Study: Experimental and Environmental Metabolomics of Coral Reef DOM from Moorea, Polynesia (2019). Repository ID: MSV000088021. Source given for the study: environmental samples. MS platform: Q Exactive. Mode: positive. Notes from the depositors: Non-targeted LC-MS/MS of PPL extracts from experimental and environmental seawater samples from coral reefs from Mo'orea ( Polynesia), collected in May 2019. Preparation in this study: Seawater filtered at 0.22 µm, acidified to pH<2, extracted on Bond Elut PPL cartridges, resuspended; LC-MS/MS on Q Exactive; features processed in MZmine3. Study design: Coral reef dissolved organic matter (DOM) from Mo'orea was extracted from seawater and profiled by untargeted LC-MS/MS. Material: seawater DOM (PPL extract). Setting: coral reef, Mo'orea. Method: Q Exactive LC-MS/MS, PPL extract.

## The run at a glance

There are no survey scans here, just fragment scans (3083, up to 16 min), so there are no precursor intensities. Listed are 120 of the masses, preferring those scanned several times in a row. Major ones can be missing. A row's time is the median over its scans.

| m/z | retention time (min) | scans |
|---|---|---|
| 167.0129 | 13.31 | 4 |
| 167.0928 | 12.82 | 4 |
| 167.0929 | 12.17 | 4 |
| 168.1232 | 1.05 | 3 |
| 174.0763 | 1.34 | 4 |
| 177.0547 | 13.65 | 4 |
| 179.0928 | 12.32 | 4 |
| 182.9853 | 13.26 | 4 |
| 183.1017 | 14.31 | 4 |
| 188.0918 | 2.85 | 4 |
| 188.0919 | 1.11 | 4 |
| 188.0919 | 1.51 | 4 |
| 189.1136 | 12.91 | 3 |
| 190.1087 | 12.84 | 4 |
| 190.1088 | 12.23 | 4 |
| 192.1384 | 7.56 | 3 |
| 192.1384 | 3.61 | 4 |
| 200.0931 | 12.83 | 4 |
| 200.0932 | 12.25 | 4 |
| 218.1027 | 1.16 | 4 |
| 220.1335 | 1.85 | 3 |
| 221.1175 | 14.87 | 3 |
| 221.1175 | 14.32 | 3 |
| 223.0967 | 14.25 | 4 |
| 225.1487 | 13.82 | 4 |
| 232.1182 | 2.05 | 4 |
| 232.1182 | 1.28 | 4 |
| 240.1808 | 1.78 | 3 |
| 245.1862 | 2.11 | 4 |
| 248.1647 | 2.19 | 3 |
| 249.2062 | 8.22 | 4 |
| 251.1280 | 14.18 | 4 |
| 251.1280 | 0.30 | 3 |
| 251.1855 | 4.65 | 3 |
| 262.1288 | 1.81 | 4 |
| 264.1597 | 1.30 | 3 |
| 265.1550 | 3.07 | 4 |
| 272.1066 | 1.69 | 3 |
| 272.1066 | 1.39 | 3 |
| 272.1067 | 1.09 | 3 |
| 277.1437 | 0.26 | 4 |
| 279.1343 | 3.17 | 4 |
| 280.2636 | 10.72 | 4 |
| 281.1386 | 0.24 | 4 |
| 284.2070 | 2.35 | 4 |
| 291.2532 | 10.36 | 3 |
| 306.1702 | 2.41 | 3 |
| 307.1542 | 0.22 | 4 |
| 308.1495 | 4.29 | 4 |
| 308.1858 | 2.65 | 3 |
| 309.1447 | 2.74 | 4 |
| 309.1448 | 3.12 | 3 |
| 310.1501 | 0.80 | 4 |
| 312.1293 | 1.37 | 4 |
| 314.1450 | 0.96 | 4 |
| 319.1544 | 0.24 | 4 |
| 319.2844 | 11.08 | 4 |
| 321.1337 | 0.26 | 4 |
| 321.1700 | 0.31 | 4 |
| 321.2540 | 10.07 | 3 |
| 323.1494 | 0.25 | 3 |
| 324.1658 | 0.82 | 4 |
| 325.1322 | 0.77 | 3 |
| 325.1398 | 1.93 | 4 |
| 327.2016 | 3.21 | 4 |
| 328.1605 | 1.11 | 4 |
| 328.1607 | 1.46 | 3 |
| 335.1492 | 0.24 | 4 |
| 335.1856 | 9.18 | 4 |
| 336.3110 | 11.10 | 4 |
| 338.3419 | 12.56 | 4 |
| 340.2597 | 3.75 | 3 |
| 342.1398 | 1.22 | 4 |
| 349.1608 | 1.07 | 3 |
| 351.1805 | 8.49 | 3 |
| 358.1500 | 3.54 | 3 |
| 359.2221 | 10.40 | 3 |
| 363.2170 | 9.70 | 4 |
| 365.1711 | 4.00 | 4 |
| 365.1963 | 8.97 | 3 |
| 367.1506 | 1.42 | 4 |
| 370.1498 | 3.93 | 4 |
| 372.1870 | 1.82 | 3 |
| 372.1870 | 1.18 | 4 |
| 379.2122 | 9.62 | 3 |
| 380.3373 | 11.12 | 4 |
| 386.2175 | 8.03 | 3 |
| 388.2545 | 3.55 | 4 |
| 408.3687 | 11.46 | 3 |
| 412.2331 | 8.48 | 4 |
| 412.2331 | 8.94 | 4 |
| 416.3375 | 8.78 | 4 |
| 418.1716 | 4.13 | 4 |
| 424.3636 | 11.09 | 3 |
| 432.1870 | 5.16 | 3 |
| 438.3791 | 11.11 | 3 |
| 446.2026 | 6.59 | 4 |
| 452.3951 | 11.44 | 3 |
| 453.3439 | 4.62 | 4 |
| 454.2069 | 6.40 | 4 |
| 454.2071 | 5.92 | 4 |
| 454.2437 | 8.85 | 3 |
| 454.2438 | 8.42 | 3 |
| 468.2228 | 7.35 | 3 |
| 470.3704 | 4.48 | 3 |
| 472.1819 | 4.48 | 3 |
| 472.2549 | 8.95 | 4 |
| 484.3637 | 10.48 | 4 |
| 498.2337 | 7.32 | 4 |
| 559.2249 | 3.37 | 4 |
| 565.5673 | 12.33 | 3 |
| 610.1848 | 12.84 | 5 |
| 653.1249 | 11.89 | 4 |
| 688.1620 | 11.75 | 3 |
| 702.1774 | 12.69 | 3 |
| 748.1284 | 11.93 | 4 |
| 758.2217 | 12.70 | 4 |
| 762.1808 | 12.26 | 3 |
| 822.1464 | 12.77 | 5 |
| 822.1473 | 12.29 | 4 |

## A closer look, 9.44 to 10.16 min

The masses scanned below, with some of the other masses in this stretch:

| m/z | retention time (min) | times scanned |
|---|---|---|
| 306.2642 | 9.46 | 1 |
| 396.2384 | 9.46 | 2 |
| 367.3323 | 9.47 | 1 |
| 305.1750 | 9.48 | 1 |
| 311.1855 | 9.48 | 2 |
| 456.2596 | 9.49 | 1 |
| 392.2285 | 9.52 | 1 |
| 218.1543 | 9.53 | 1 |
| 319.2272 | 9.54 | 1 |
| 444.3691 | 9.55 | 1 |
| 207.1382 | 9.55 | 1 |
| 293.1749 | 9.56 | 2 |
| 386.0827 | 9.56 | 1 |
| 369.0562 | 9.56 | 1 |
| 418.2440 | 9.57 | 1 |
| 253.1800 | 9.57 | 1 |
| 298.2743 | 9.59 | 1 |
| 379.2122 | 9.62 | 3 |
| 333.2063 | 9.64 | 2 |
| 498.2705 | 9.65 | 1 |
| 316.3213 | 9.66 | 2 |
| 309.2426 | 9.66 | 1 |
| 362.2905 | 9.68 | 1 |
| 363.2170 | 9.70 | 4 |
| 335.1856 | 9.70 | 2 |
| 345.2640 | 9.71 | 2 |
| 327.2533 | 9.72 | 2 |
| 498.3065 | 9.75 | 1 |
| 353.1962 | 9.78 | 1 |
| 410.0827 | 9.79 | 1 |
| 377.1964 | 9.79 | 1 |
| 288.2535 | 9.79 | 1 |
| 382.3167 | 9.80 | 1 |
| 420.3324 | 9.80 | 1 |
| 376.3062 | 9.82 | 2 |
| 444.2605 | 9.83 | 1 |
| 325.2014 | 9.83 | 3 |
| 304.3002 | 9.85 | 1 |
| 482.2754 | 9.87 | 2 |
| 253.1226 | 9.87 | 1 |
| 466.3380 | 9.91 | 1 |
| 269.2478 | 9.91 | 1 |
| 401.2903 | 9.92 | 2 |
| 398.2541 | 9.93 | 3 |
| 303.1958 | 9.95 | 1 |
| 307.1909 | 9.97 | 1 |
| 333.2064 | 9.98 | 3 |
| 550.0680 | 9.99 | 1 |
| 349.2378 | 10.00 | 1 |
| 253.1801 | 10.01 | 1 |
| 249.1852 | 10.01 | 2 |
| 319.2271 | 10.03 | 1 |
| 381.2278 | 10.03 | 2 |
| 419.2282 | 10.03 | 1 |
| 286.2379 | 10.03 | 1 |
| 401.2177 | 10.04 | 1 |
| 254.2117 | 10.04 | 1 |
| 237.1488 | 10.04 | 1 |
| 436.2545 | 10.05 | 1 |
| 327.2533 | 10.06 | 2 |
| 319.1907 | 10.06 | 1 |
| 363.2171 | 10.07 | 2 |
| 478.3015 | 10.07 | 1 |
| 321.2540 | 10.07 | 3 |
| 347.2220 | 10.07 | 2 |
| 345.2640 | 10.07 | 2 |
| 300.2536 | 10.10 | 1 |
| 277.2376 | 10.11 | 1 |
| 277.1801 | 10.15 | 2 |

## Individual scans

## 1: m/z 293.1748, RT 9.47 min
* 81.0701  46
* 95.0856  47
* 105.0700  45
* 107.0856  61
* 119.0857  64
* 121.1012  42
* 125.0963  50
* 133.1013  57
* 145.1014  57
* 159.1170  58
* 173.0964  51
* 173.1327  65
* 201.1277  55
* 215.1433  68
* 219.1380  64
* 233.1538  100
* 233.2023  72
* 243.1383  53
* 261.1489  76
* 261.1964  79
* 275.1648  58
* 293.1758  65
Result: Composition C17H25O4+; not identified further. Estimated probability 1.00.
Fragment ions: 81.0701 C6H9+; 95.0856 C7H11+ (loss of C10H14O4); 105.0700 C8H9+ (loss of C9H16O4); 107.0856 C8H11+ (loss of C9H14O4); 119.0857 C9H11+ (loss of C8H14O4); 121.1012 C9H13+ (loss of C8H12O4); 125.0963 C8H13O+ (loss of C9H12O3); 133.1013 C10H13+ (loss of C7H12O4); 145.1014 C11H13+ (loss of C6H12O4); 159.1170 C12H15+ (loss of C5H10O4); 173.0964 C12H13O+ (loss of C5H12O3); 173.1327 C13H17+ (loss of C4H8O4); 201.1277 C14H17O+ (loss of C3H8O3); 215.1433 C15H19O+ (loss of C2H6O3); 219.1380 C14H19O2+ (loss of C3H6O2); 233.1538 C15H21O2+ (loss of C2H4O2); 243.1383 C16H19O2+; 261.1489 C16H21O3+ (loss of CH4O); 275.1648 C17H23O3+ (loss of H2O); 293.1758 precursor

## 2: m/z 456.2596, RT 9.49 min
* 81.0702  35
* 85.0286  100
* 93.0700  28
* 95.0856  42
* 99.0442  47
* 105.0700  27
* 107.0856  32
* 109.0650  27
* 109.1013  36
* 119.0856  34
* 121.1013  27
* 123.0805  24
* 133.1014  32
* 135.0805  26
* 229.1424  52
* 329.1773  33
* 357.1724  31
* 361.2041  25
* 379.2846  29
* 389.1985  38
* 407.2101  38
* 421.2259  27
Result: C23H38NO8+; most likely C23H34O8 as [M+NH4]+. No structure assigned. Estimated probability 0.98.
Fragment ions: 81.0702 C6H9+; 85.0286 C4H5O2+; 93.0700 C7H9+; 95.0856 C7H11+; 99.0442 C5H7O2+; 105.0700 C8H9+; 107.0856 C8H11+; 109.0650 C7H9O+; 109.1013 C8H13+; 119.0856 C9H11+; 121.1013 C9H13+; 123.0805 C8H11O+; 133.1014 C10H13+; 135.0805 C9H11O+

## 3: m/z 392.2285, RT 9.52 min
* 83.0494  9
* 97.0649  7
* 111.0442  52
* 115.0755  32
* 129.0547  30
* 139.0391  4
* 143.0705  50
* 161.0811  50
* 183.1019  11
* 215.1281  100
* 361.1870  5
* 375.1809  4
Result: C18H34NO8+; most likely C18H30O8 as [M+NH4]+. No structure assigned. Estimated probability 0.98.
Structure candidates for C18H30O8 [M+NH4]+, most likely first: COC(=O)CCCCC(=O)OCCCCOC(=O)CCCCC(=O)OC: 0.27; something else: 0.73
Fragment ions: 83.0494 C5H7O+; 97.0649 C6H9O+; 111.0442 C6H7O2+; 115.0755 C6H11O2+; 129.0547 C6H9O3+; 143.0705 C7H11O3+; 161.0811 C7H13O4+; 183.1019 C10H15O3+; 215.1281 C11H19O4+ (loss of C7H15NO4); 361.1870 C17H29O8+ (loss of CH5N)

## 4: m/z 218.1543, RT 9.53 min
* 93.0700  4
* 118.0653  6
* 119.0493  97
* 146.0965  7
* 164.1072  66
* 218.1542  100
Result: C14H20NO+; most likely C14H19NO as [M+H]+. No structure assigned. Estimated probability 0.98. Class: Benzene and substituted derivatives.
Fragment ions: 118.0653 C8H8N+ (loss of C6H12O); 119.0493 C8H7O+ (loss of C6H13N); 146.0965 C10H12N+ (loss of C4H8O); 164.1072 C10H14NO+ (loss of C4H6); 218.1542 precursor

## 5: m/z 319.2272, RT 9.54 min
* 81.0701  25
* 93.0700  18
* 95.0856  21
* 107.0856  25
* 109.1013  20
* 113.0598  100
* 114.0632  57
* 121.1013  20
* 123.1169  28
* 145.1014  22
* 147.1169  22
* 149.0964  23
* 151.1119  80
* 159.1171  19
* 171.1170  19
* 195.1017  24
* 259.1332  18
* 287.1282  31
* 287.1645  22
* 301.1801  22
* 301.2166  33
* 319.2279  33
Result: Composition C20H31O3+; not identified further. Estimated probability 1.00.
Fragment ions: 81.0701 C6H9+; 93.0700 C7H9+; 95.0856 C7H11+; 107.0856 C8H11+; 109.1013 C8H13+; 113.0598 C6H9O2+; 121.1013 C9H13+ (loss of C11H18O3); 123.1169 C9H15+ (loss of C11H16O3); 145.1014 C11H13+ (loss of C9H18O3); 147.1169 C11H15+ (loss of C9H16O3); 149.0964 C10H13O+ (loss of C10H18O2); 151.1119 C10H15O+ (loss of C10H16O2); 159.1171 C12H15+ (loss of C8H16O3); 171.1170 C13H15+ (loss of C7H16O3); 195.1017 C11H15O3+ (loss of C9H16); 301.2166 C20H29O2+ (loss of H2O); 319.2279 precursor

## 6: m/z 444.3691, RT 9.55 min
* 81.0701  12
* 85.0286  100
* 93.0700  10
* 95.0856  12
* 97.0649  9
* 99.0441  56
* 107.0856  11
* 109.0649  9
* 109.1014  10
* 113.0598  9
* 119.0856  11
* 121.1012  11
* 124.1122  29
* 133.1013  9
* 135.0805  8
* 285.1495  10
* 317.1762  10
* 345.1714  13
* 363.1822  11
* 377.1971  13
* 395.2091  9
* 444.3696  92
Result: By mass alone: 135.0805 C9H11O+, 133.1013 C10H13+, 124.1122 C8H14N+, 121.1012 C9H13+, 119.0856 C9H11+, 113.0598 C6H9O2+, 109.1014 C8H13+, 109.0649 C7H9O+, 107.0856 C8H11+, 99.0441 C5H7O2+, 97.0649 C6H9O+, 95.0856 C7H11+, 93.0700 C7H9+, 85.0286 C4H5O2+, 81.0701 C6H9+. Formula candidates: C25H50NO5+ 0.36. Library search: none.

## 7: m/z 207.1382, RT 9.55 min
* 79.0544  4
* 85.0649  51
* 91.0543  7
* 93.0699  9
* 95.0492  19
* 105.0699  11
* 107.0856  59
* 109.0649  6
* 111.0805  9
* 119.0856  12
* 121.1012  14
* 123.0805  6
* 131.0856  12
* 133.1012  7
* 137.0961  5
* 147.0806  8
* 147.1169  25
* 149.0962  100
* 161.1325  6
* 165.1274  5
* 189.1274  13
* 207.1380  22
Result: Composition C13H19O2+; not identified further. Estimated probability 1.00.
Fragment ions: 79.0544 C6H7+ (loss of C7H12O2); 85.0649 C5H9O+ (loss of C8H10O); 91.0543 C7H7+ (loss of C6H12O2); 93.0699 C7H9+ (loss of C6H10O2); 95.0492 C6H7O+ (loss of C7H12O); 105.0699 C8H9+ (loss of C5H10O2); 107.0856 C8H11+ (loss of C5H8O2); 109.0649 C7H9O+ (loss of C6H10O); 111.0805 C7H11O+ (loss of C6H8O); 119.0856 C9H11+ (loss of C4H8O2); 121.1012 C9H13+ (loss of C4H6O2); 123.0805 C8H11O+ (loss of C5H8O); 131.0856 C10H11+ (loss of C3H8O2); 133.1012 C10H13+ (loss of C3H6O2); 137.0961 C9H13O+ (loss of C4H6O); 147.0806 C10H11O+ (loss of C3H8O); 147.1169 C11H15+ (loss of C2H4O2); 149.0962 C10H13O+ (loss of C3H6O); 161.1325 C12H17+ (loss of CH2O2); 165.1274 C11H17O+ (loss of C2H2O); 189.1274 C13H17O+ (loss of H2O); 207.1380 precursor

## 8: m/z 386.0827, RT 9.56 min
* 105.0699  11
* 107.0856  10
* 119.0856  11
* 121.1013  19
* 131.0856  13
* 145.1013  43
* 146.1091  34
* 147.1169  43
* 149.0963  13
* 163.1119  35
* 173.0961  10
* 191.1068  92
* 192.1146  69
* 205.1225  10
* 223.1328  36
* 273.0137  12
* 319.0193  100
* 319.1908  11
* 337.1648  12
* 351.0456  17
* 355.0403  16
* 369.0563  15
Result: Neutral losses: NH3 to 369.0563, CH5N to 355.0403, H2O + NH3 to 351.0456. Formula candidates: C14H16N3O10+ 0.56. Top candidate: [M+H]+ of C14H15N3O10. If C14H16N3O10+: fragment formulas: 369.0563 C14H13N2O10+, 355.0403 C13H11N2O10+, 351.0456 C14H11N2O9+, 319.0193 C13H7N2O8+, 191.1068 C12H15O2+, 173.0961 C12H13O+, 163.1119 C11H15O+, 149.0963 C10H13O+, 147.1169 C11H15+, 145.1013 C11H13+, 131.0856 C10H11+, 121.1013 C9H13+, 119.0856 C9H11+, 107.0856 C8H11+, 105.0699 C8H9+. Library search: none.

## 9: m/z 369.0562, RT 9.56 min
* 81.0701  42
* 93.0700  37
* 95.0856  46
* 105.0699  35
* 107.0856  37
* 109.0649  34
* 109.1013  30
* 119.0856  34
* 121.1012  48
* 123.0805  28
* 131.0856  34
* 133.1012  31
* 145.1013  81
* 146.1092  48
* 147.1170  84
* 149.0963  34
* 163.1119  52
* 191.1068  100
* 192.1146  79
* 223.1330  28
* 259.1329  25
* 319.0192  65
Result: By mass alone: 163.1119 C11H15O+, 149.0963 C10H13O+, 147.1170 C11H15+, 145.1013 C11H13+, 133.1012 C10H13+, 131.0856 C10H11+, 123.0805 C8H11O+, 121.1012 C9H13+, 119.0856 C9H11+, 109.1013 C8H13+, 109.0649 C7H9O+, 107.0856 C8H11+, 105.0699 C8H9+, 95.0856 C7H11+, 93.0700 C7H9+, 81.0701 C6H9+. Formula candidates: C17H18ClO5S+ 0.12; C14H18BrN4O3+ 0.10. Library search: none.

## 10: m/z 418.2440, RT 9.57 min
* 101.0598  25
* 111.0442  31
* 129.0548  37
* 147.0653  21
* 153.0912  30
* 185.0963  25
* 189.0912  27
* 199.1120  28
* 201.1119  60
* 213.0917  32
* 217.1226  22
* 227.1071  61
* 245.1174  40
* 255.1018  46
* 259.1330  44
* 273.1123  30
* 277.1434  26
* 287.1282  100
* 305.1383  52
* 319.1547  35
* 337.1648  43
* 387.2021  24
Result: Best ion formula, uncertain: C20H36NO8+. Estimated probability 0.56.
Fragment ions: 101.0598 C5H9O2+; 111.0442 C6H7O2+; 129.0548 C6H9O3+; 147.0653 C6H11O4+; 153.0912 C9H13O2+; 185.0963 C13H13O+; 189.0912 C12H13O2+; 199.1120 C14H15O+; 201.1119 C10H17O4+; 213.0917 C14H13O2+; 217.1226 C14H17O2+; 227.1071 C15H15O2+; 287.1282 C17H19O4+; 305.1383 C17H21O5+; 319.1547 C18H23O5+; 337.1648 C18H25O6+; 387.2021 C19H31O8+ (loss of CH5N)

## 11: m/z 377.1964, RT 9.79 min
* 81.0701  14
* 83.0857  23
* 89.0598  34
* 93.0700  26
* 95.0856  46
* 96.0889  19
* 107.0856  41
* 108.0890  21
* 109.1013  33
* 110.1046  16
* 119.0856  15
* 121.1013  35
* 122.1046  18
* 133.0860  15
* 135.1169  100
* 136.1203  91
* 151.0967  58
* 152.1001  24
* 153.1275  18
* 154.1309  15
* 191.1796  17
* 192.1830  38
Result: C21H29O6+; most likely C21H28O6 as [M+H]+. No structure assigned. Estimated probability 0.83.
Fragment ions: 81.0701 C6H9+; 83.0857 C6H11+; 93.0700 C7H9+; 95.0856 C7H11+; 107.0856 C8H11+; 109.1013 C8H13+; 119.0856 C9H11+; 121.1013 C9H13+; 135.1169 C10H15+; 151.0967 C6H15O4+; 153.1275 C10H17O+; 191.1796 C14H23+ (loss of C7H6O6)

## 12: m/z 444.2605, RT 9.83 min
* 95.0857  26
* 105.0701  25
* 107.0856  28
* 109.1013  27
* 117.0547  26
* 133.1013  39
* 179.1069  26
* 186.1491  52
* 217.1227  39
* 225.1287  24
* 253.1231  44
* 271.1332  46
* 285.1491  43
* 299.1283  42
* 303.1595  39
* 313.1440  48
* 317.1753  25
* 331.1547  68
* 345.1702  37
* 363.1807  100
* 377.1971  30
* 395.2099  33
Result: Best ion formula, uncertain: C22H38NO8+. This ion alone may not settle the call. Estimated probability 0.82.
Fragment ions: 95.0857 C7H11+; 105.0701 C8H9+; 107.0856 C8H11+; 109.1013 C8H13+; 117.0547 C5H9O3+; 133.1013 C10H13+; 179.1069 C11H15O2+; 186.1491 C10H20NO2+; 217.1227 C14H17O2+; 313.1440 C19H21O4+; 317.1753 C19H25O4+; 331.1547 C19H23O5+; 345.1702 C20H25O5+; 363.1807 C20H27O6+; 377.1971 C21H29O6+

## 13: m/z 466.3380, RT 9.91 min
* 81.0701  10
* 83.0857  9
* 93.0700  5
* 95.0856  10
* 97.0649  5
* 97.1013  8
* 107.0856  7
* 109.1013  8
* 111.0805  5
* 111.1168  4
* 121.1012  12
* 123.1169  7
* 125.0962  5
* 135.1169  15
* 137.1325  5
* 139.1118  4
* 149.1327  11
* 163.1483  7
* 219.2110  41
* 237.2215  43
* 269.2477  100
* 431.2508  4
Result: C23H48NO8+; most likely C23H44O8 as [M+NH4]+. No structure assigned. Estimated probability 0.99.
Fragment ions: 81.0701 C6H9+; 83.0857 C6H11+; 93.0700 C7H9+; 95.0856 C7H11+; 97.0649 C6H9O+; 97.1013 C7H13+; 107.0856 C8H11+; 109.1013 C8H13+; 111.0805 C7H11O+; 121.1012 C9H13+; 123.1169 C9H15+; 125.0962 C8H13O+; 135.1169 C10H15+; 137.1325 C10H17+; 149.1327 C11H17+; 163.1483 C12H19+; 219.2110 C16H27+; 237.2215 C16H29O+; 269.2477 C17H33O2+ (loss of C6H15NO6)

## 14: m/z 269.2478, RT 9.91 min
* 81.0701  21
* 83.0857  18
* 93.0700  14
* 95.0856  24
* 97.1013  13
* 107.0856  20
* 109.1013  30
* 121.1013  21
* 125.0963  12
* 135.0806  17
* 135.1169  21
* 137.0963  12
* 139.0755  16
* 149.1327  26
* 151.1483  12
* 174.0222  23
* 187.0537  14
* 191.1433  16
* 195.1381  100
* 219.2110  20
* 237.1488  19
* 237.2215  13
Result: Composition C17H33O2+; not identified further. Estimated probability 0.97.
Fragment ions: 81.0701 C6H9+ (loss of C11H24O2); 83.0857 C6H11+ (loss of C11H22O2); 93.0700 C7H9+; 95.0856 C7H11+ (loss of C10H22O2); 97.1013 C7H13+ (loss of C10H20O2); 107.0856 C8H11+; 109.1013 C8H13+ (loss of C9H20O2); 121.1013 C9H13+; 125.0963 C8H13O+ (loss of C9H20O); 135.1169 C10H15+; 137.0963 C9H13O+; 151.1483 C11H19+ (loss of C6H14O2); 219.2110 C16H27+; 237.2215 C16H29O+ (loss of CH4O)

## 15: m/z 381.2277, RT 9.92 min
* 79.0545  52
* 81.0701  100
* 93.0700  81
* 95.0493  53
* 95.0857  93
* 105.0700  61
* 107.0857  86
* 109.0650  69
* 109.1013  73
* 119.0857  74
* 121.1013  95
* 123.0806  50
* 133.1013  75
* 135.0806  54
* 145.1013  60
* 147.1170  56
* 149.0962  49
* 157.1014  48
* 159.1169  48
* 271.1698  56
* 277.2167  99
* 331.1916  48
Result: Best ion formula, uncertain: C21H33O6+. Estimated probability 0.81.
Fragment ions: 79.0545 C6H7+; 81.0701 C6H9+; 93.0700 C7H9+; 95.0493 C6H7O+; 95.0857 C7H11+; 105.0700 C8H9+; 107.0857 C8H11+; 109.0650 C7H9O+; 109.1013 C8H13+; 119.0857 C9H11+; 121.1013 C9H13+; 123.0806 C8H11O+; 133.1013 C10H13+; 135.0806 C9H11O+; 145.1013 C11H13+; 147.1170 C11H15+; 149.0962 C10H13O+; 157.1014 C12H13+; 159.1169 C12H15+; 271.1698 C18H23O2+; 277.2167 C18H29O2+ (loss of C3H4O4); 331.1916 C20H27O4+

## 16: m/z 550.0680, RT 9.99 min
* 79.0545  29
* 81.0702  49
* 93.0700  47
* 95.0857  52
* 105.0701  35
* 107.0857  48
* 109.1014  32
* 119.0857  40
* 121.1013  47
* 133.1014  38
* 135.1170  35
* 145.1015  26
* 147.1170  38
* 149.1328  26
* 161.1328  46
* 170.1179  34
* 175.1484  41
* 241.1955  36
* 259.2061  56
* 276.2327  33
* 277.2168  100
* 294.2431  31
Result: By mass alone: 170.1179 C9H16NO2+, 161.1328 C12H17+, 149.1328 C11H17+, 147.1170 C11H15+, 145.1015 C11H13+, 135.1170 C10H15+, 133.1014 C10H13+, 121.1013 C9H13+, 119.0857 C9H11+, 109.1014 C8H13+, 107.0857 C8H11+, 105.0701 C8H9+, 95.0857 C7H11+, 93.0700 C7H9+, 81.0702 C6H9+, 79.0545 C6H7+. No confident formula. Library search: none.

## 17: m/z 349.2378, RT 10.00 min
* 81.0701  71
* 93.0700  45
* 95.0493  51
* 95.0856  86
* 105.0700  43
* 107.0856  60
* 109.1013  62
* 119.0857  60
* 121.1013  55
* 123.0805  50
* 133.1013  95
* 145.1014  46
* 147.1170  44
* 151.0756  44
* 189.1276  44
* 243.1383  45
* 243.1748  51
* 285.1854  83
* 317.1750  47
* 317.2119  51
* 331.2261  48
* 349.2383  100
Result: Composition C21H33O4+; not identified further. Estimated probability 1.00.
Fragment ions: 81.0701 C6H9+; 93.0700 C7H9+; 95.0493 C6H7O+; 95.0856 C7H11+; 105.0700 C8H9+; 107.0856 C8H11+; 109.1013 C8H13+; 119.0857 C9H11+; 121.1013 C9H13+; 123.0805 C8H11O+; 133.1013 C10H13+; 145.1014 C11H13+; 147.1170 C11H15+; 151.0756 C9H11O2+ (loss of C12H22O2); 189.1276 C13H17O+ (loss of C8H16O3); 243.1748 C17H23O+ (loss of C4H10O3); 285.1854 C19H25O2+; 317.2119 C20H29O3+ (loss of CH4O); 349.2383 precursor

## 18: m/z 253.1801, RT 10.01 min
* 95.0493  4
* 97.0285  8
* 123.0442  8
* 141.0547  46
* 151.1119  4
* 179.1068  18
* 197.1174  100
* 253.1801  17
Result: C15H25O3+; most likely C15H24O3 as [M+H]+. No structure assigned. Estimated probability 0.92.
Structure candidates for C15H24O3 [M+H]+, most likely first: 5,7-ditert-butyl-8-oxabicyclo[3.2.1]octane-3,6-dione, CC(C)(C)C1C(=O)C2(C(C)(C)C)CC(=O)CC1O2: 0.09; CC(C)(C)CC(=O)C=CC=CC(=O)OC(C)(C)C (in silico): 0.04; something else: 0.87
Fragment ions: 97.0285 C5H5O2+ (loss of C10H20O); 123.0442 C7H7O2+ (loss of C8H18O); 141.0547 C7H9O3+ (loss of C8H16); 179.1068 C11H15O2+ (loss of C4H10O); 197.1174 C11H17O3+ (loss of C4H8); 253.1801 precursor

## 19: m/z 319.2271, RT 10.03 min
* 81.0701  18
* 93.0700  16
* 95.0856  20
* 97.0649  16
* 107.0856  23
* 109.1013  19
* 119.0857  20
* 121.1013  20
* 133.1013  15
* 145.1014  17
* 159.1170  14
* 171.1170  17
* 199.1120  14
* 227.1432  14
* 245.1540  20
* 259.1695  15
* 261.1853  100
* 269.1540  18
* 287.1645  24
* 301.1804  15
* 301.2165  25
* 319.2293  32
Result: Composition C20H31O3+; not identified further. Estimated probability 1.00.
Fragment ions: 81.0701 C6H9+; 93.0700 C7H9+; 95.0856 C7H11+; 97.0649 C6H9O+; 107.0856 C8H11+; 109.1013 C8H13+; 119.0857 C9H11+; 121.1013 C9H13+ (loss of C11H18O3); 133.1013 C10H13+ (loss of C10H18O3); 145.1014 C11H13+ (loss of C9H18O3); 159.1170 C12H15+ (loss of C8H16O3); 171.1170 C13H15+ (loss of C7H16O3); 245.1540 C16H21O2+ (loss of C4H10O); 259.1695 C17H23O2+ (loss of C3H8O); 261.1853 C17H25O2+ (loss of C3H6O); 301.2165 C20H29O2+ (loss of H2O); 319.2293 precursor

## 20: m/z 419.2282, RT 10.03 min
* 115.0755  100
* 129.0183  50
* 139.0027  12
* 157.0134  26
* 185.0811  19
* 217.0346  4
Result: [M+H]+ of C20H34O9; a weak lead is CCCCOC(=O)COC(=O)CC(O)(CC(=O)OCCCC)C(=O)OCCCC or something close to it. Estimated probability 0.51.
Fragment ions: 115.0755 C6H11O2+; 129.0183 C5H5O4+; 157.0134 C6H5O5+; 185.0811 C9H13O4+; 217.0346 C8H9O7+

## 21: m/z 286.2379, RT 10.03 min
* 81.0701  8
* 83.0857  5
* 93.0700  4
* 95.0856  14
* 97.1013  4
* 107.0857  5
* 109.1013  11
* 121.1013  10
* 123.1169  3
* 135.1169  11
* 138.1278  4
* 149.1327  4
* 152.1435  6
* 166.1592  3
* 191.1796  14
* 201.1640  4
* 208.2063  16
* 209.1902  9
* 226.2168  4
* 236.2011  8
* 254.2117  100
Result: C16H32NO3+; most likely C16H31NO3 as [M+H]+. No structure assigned. Estimated probability 0.99.
Fragment ions: 81.0701 C6H9+; 83.0857 C6H11+; 95.0856 C7H11+ (loss of C9H21NO3); 97.1013 C7H13+ (loss of C9H19NO3); 107.0857 C8H11+; 109.1013 C8H13+ (loss of C8H19NO3); 121.1013 C9H13+; 135.1169 C10H15+; 138.1278 C9H16N+ (loss of C7H16O3); 152.1435 C10H18N+ (loss of C6H14O3); 191.1796 C14H23+; 208.2063 C14H26N+ (loss of C2H6O3); 209.1902 C14H25O+ (loss of C2H7NO2); 226.2168 C14H28NO+ (loss of C2H4O2); 236.2011 C15H26NO+; 254.2117 C15H28NO2+ (loss of CH4O)

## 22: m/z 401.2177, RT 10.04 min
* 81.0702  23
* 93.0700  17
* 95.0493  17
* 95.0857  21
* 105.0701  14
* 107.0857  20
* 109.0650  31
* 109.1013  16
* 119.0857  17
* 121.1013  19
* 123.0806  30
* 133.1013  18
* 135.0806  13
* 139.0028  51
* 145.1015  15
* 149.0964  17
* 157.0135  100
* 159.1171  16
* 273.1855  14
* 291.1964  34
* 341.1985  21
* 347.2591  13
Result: Composition C20H33O8+; not identified further. Estimated probability 0.93.
Fragment ions: 81.0702 C6H9+; 93.0700 C7H9+; 95.0493 C6H7O+; 95.0857 C7H11+; 105.0701 C8H9+; 107.0857 C8H11+; 109.0650 C7H9O+; 109.1013 C8H13+; 119.0857 C9H11+; 121.1013 C9H13+; 123.0806 C8H11O+; 133.1013 C10H13+; 135.0806 C9H11O+; 145.1015 C11H13+; 149.0964 C10H13O+; 157.0135 C6H5O5+; 159.1171 C12H15+; 273.1855 C18H25O2+; 291.1964 C18H27O3+ (loss of C2H6O5)

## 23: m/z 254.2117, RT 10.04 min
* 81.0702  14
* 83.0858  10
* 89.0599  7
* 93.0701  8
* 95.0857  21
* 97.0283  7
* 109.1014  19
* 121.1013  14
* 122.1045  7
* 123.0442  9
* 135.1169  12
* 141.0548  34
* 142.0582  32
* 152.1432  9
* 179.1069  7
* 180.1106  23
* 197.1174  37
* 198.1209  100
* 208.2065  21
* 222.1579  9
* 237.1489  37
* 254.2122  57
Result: Composition C15H28NO2+; not identified further. Some main peaks are unassigned, so the spectrum may be mixed.

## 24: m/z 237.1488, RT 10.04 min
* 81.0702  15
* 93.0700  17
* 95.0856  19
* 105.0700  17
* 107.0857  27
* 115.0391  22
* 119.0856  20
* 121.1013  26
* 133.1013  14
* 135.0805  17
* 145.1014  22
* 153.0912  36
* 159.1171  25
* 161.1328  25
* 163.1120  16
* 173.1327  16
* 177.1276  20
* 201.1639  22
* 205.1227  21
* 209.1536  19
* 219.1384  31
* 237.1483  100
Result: Level 3: related to the [M+H]+ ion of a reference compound, CC1=C(CCC(C)CC(=O)O)C2(C)CCCC(C)(C)C2C(=O)C1, with -C6H12 (-84.0939 Da). Ion C14H21O3+, neutral C14H20O3. Treat the relationship as a lead only.
Fragment ions: 81.0702 C6H9+ (loss of C8H12O3); 93.0700 C7H9+ (loss of C7H12O3); 95.0856 C7H11+ (loss of C7H10O3); 105.0700 C8H9+ (loss of C6H12O3); 107.0857 C8H11+ (loss of C6H10O3); 119.0856 C9H11+ (loss of C5H10O3); 121.1013 C9H13+ (loss of C5H8O3); 133.1013 C10H13+ (loss of C4H8O3); 135.0805 C9H11O+ (loss of C5H10O2); 145.1014 C11H13+ (loss of C3H8O3); 159.1171 C12H15+ (loss of C2H6O3); 161.1328 C12H17+ (loss of C2H4O3); 163.1120 C11H15O+ (loss of C3H6O2); 173.1327 C13H17+ (loss of CH2O2 + H2O); 177.1276 C12H17O+ (loss of C2H4O2); 219.1384 C14H19O2+ (loss of H2O); 237.1483 precursor

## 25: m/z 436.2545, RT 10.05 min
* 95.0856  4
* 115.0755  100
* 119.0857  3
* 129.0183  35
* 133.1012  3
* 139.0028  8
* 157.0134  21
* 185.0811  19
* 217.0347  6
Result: Elutes with scan 20, and the two masses fit one molecule, C20H34O9, as [M+H]+ there and [M+NH4]+ here. [M+NH4]+ of C20H34O9; a weak lead is CCCCOC(=O)COC(=O)CC(O)(CC(=O)OCCCC)C(=O)OCCCC or something close to it. Estimated probability 0.51.
Fragment ions: 115.0755 C6H11O2+; 129.0183 C5H5O4+; 157.0134 C6H5O5+; 185.0811 C9H13O4+; 217.0347 C8H9O7+

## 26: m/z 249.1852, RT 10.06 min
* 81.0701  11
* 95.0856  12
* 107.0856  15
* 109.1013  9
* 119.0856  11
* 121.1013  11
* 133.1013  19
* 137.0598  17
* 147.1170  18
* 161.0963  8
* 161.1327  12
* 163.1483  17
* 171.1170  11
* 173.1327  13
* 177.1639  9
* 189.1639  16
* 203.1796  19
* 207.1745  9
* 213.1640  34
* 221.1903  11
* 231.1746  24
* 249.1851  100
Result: Composition C16H25O2+; not identified further. Estimated probability 1.00.
Fragment ions: 81.0701 C6H9+ (loss of C10H16O2); 95.0856 C7H11+ (loss of C9H14O2); 107.0856 C8H11+ (loss of C8H14O2); 109.1013 C8H13+ (loss of C8H12O2); 119.0856 C9H11+ (loss of C7H14O2); 121.1013 C9H13+ (loss of C7H12O2); 133.1013 C10H13+ (loss of C6H12O2); 137.0598 C8H9O2+ (loss of C8H16); 147.1170 C11H15+ (loss of C5H10O2); 161.0963 C11H13O+ (loss of C5H12O); 161.1327 C12H17+ (loss of C4H8O2); 163.1483 C12H19+ (loss of C4H6O2); 171.1170 C13H15+; 173.1327 C13H17+ (loss of C3H8O2); 177.1639 C13H21+ (loss of C3H4O2); 189.1639 C14H21+ (loss of C2H4O2); 203.1796 C15H23+ (loss of CH2O2); 207.1745 C14H23O+ (loss of C2H2O); 213.1640 C16H21+ (loss of 2 H2O); 221.1903 C15H25O+ (loss of CO); 231.1746 C16H23O+ (loss of H2O); 249.1851 precursor

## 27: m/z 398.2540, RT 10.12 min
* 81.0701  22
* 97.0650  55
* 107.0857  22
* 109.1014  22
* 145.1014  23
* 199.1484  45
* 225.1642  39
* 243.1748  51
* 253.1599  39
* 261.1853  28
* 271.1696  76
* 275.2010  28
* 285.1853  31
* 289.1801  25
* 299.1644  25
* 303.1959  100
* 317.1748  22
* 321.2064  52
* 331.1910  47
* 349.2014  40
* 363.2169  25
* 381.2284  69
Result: C21H36NO6+; most likely C21H32O6 as [M+NH4]+. No structure assigned. Estimated probability 1.00.
Fragment ions: 81.0701 C6H9+; 97.0650 C6H9O+; 107.0857 C8H11+; 109.1014 C8H13+; 145.1014 C11H13+; 199.1484 C15H19+; 253.1599 C18H21O+; 261.1853 C17H25O2+ (loss of C4H11NO4); 271.1696 C18H23O2+; 275.2010 C18H27O2+ (loss of C3H9NO4); 285.1853 C19H25O2+; 289.1801 C18H25O3+; 299.1644 C19H23O3+; 303.1959 C19H27O3+; 317.1748 C19H25O4+; 321.2064 C19H29O4+ (loss of C2H7NO2); 331.1910 C20H27O4+; 349.2014 C20H29O5+; 363.2169 C21H31O5+ (loss of H2O + NH3); 381.2284 C21H33O6+ (loss of NH3)

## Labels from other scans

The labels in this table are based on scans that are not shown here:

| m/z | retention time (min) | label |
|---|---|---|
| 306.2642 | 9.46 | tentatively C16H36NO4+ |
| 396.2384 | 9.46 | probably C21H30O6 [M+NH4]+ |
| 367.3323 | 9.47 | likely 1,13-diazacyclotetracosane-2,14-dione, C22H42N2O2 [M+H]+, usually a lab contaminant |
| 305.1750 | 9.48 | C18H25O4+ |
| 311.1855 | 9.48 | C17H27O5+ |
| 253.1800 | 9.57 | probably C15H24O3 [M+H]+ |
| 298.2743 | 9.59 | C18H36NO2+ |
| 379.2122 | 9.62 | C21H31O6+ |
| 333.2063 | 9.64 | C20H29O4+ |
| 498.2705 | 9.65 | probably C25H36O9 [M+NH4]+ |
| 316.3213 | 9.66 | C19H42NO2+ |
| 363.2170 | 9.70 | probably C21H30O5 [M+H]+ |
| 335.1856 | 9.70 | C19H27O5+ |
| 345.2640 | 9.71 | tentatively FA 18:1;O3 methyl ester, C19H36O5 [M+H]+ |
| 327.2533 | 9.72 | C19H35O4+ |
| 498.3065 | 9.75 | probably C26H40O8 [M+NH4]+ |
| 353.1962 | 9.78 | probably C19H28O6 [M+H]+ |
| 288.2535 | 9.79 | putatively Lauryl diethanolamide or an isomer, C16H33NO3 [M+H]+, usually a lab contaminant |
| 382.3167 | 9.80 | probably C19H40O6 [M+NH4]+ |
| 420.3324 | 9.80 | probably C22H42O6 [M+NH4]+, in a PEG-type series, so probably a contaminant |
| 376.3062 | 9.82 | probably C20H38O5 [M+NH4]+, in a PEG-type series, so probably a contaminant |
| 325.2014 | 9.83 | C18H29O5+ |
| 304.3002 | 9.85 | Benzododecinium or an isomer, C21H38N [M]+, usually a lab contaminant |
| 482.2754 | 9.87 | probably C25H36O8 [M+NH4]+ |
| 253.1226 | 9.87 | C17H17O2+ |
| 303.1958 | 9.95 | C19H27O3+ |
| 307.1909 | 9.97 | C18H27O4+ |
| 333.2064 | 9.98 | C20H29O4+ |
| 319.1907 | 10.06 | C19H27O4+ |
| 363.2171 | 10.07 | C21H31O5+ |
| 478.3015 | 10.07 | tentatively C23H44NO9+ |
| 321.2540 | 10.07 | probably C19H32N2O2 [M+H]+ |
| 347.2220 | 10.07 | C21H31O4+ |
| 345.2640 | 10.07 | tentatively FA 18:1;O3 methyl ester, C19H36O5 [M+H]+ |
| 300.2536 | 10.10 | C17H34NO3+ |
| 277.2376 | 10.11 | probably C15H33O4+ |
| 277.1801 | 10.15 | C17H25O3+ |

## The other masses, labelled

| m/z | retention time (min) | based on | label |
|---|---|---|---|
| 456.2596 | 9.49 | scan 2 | probably C23H34O8 [M+NH4]+ |
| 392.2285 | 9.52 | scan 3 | probably C18H30O8 [M+NH4]+ |
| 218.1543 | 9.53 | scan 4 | probably C14H19NO [M+H]+ |
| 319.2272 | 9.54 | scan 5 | C20H31O3+ |
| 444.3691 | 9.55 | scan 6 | unknown |
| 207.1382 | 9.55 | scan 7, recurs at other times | C13H19O2+ (perhaps background, or a peak's tail) |
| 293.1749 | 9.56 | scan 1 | C17H25O4+ |
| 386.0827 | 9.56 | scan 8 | unknown |
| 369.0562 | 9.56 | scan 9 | unknown |
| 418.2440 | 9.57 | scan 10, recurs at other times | tentatively C20H36NO8+ (perhaps background, or a peak's tail) |
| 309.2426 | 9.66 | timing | probably [M+H-2H2O]+ of the molecule that gives 345.2640 (tentatively FA 18:1;O3 methyl ester) |
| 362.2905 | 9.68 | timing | probably [M+NH4]+ of the molecule that gives 345.2640 (tentatively FA 18:1;O3 methyl ester) |
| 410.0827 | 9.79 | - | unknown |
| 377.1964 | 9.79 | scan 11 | probably C21H28O6 [M+H]+ |
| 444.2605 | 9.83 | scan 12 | tentatively C22H38NO8+ |
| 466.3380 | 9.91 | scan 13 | probably C23H44O8 [M+NH4]+ |
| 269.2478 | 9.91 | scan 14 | C17H33O2+ |
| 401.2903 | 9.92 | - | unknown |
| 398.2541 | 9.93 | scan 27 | probably C21H32O6 [M+NH4]+ |
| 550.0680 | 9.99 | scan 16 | unknown |
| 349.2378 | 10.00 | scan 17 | C21H33O4+ |
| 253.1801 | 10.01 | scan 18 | probably C15H24O3 [M+H]+ |
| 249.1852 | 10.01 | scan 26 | C16H25O2+ |
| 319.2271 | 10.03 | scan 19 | C20H31O3+ |
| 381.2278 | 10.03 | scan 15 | tentatively C21H33O6+ |
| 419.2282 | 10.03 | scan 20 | tentatively CCCCOC(=O)COC(=O)CC(O)(CC(=O)OCCCC)C(=O)OCCCC or an isomer, C20H34O9 [M+H]+, usually a lab contaminant |
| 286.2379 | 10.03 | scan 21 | probably C16H31NO3 [M+H]+ |
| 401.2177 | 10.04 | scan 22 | C20H33O8+ |
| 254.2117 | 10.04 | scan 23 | probably C15H28NO2+ (the spectrum may be mixed) |
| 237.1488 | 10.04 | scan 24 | probably C14H20O3 [M+H]+ |
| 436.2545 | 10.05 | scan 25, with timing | probably [M+NH4]+ of the molecule that gives 419.2282 (C20H34O9), usually a lab contaminant |
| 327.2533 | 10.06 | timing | probably [M+H-H2O]+ of the molecule that gives 345.2640 (tentatively FA 18:1;O3 methyl ester) |

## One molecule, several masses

- At 9.71 min, 3 masses probably come from one molecule, tentatively FA 18:1;O3 methyl ester (C19H36O5): 345.2640 [M+H]+, 362.2905 [M+NH4]+ and 309.2426 [M+H-2H2O]+.
- At 10.03 min, 2 masses probably come from one molecule, tentatively CCCCOC(=O)COC(=O)CC(O)(CC(=O)OCCCC)C(=O)OCCCC or an isomer (C20H34O9), usually a lab contaminant: 419.2282 [M+H]+ and 436.2545 [M+NH4]+.
- At 10.07 min, 2 masses probably come from one molecule, tentatively FA 18:1;O3 methyl ester (C19H36O5): 345.2640 [M+H]+ and 327.2533 [M+H-H2O]+.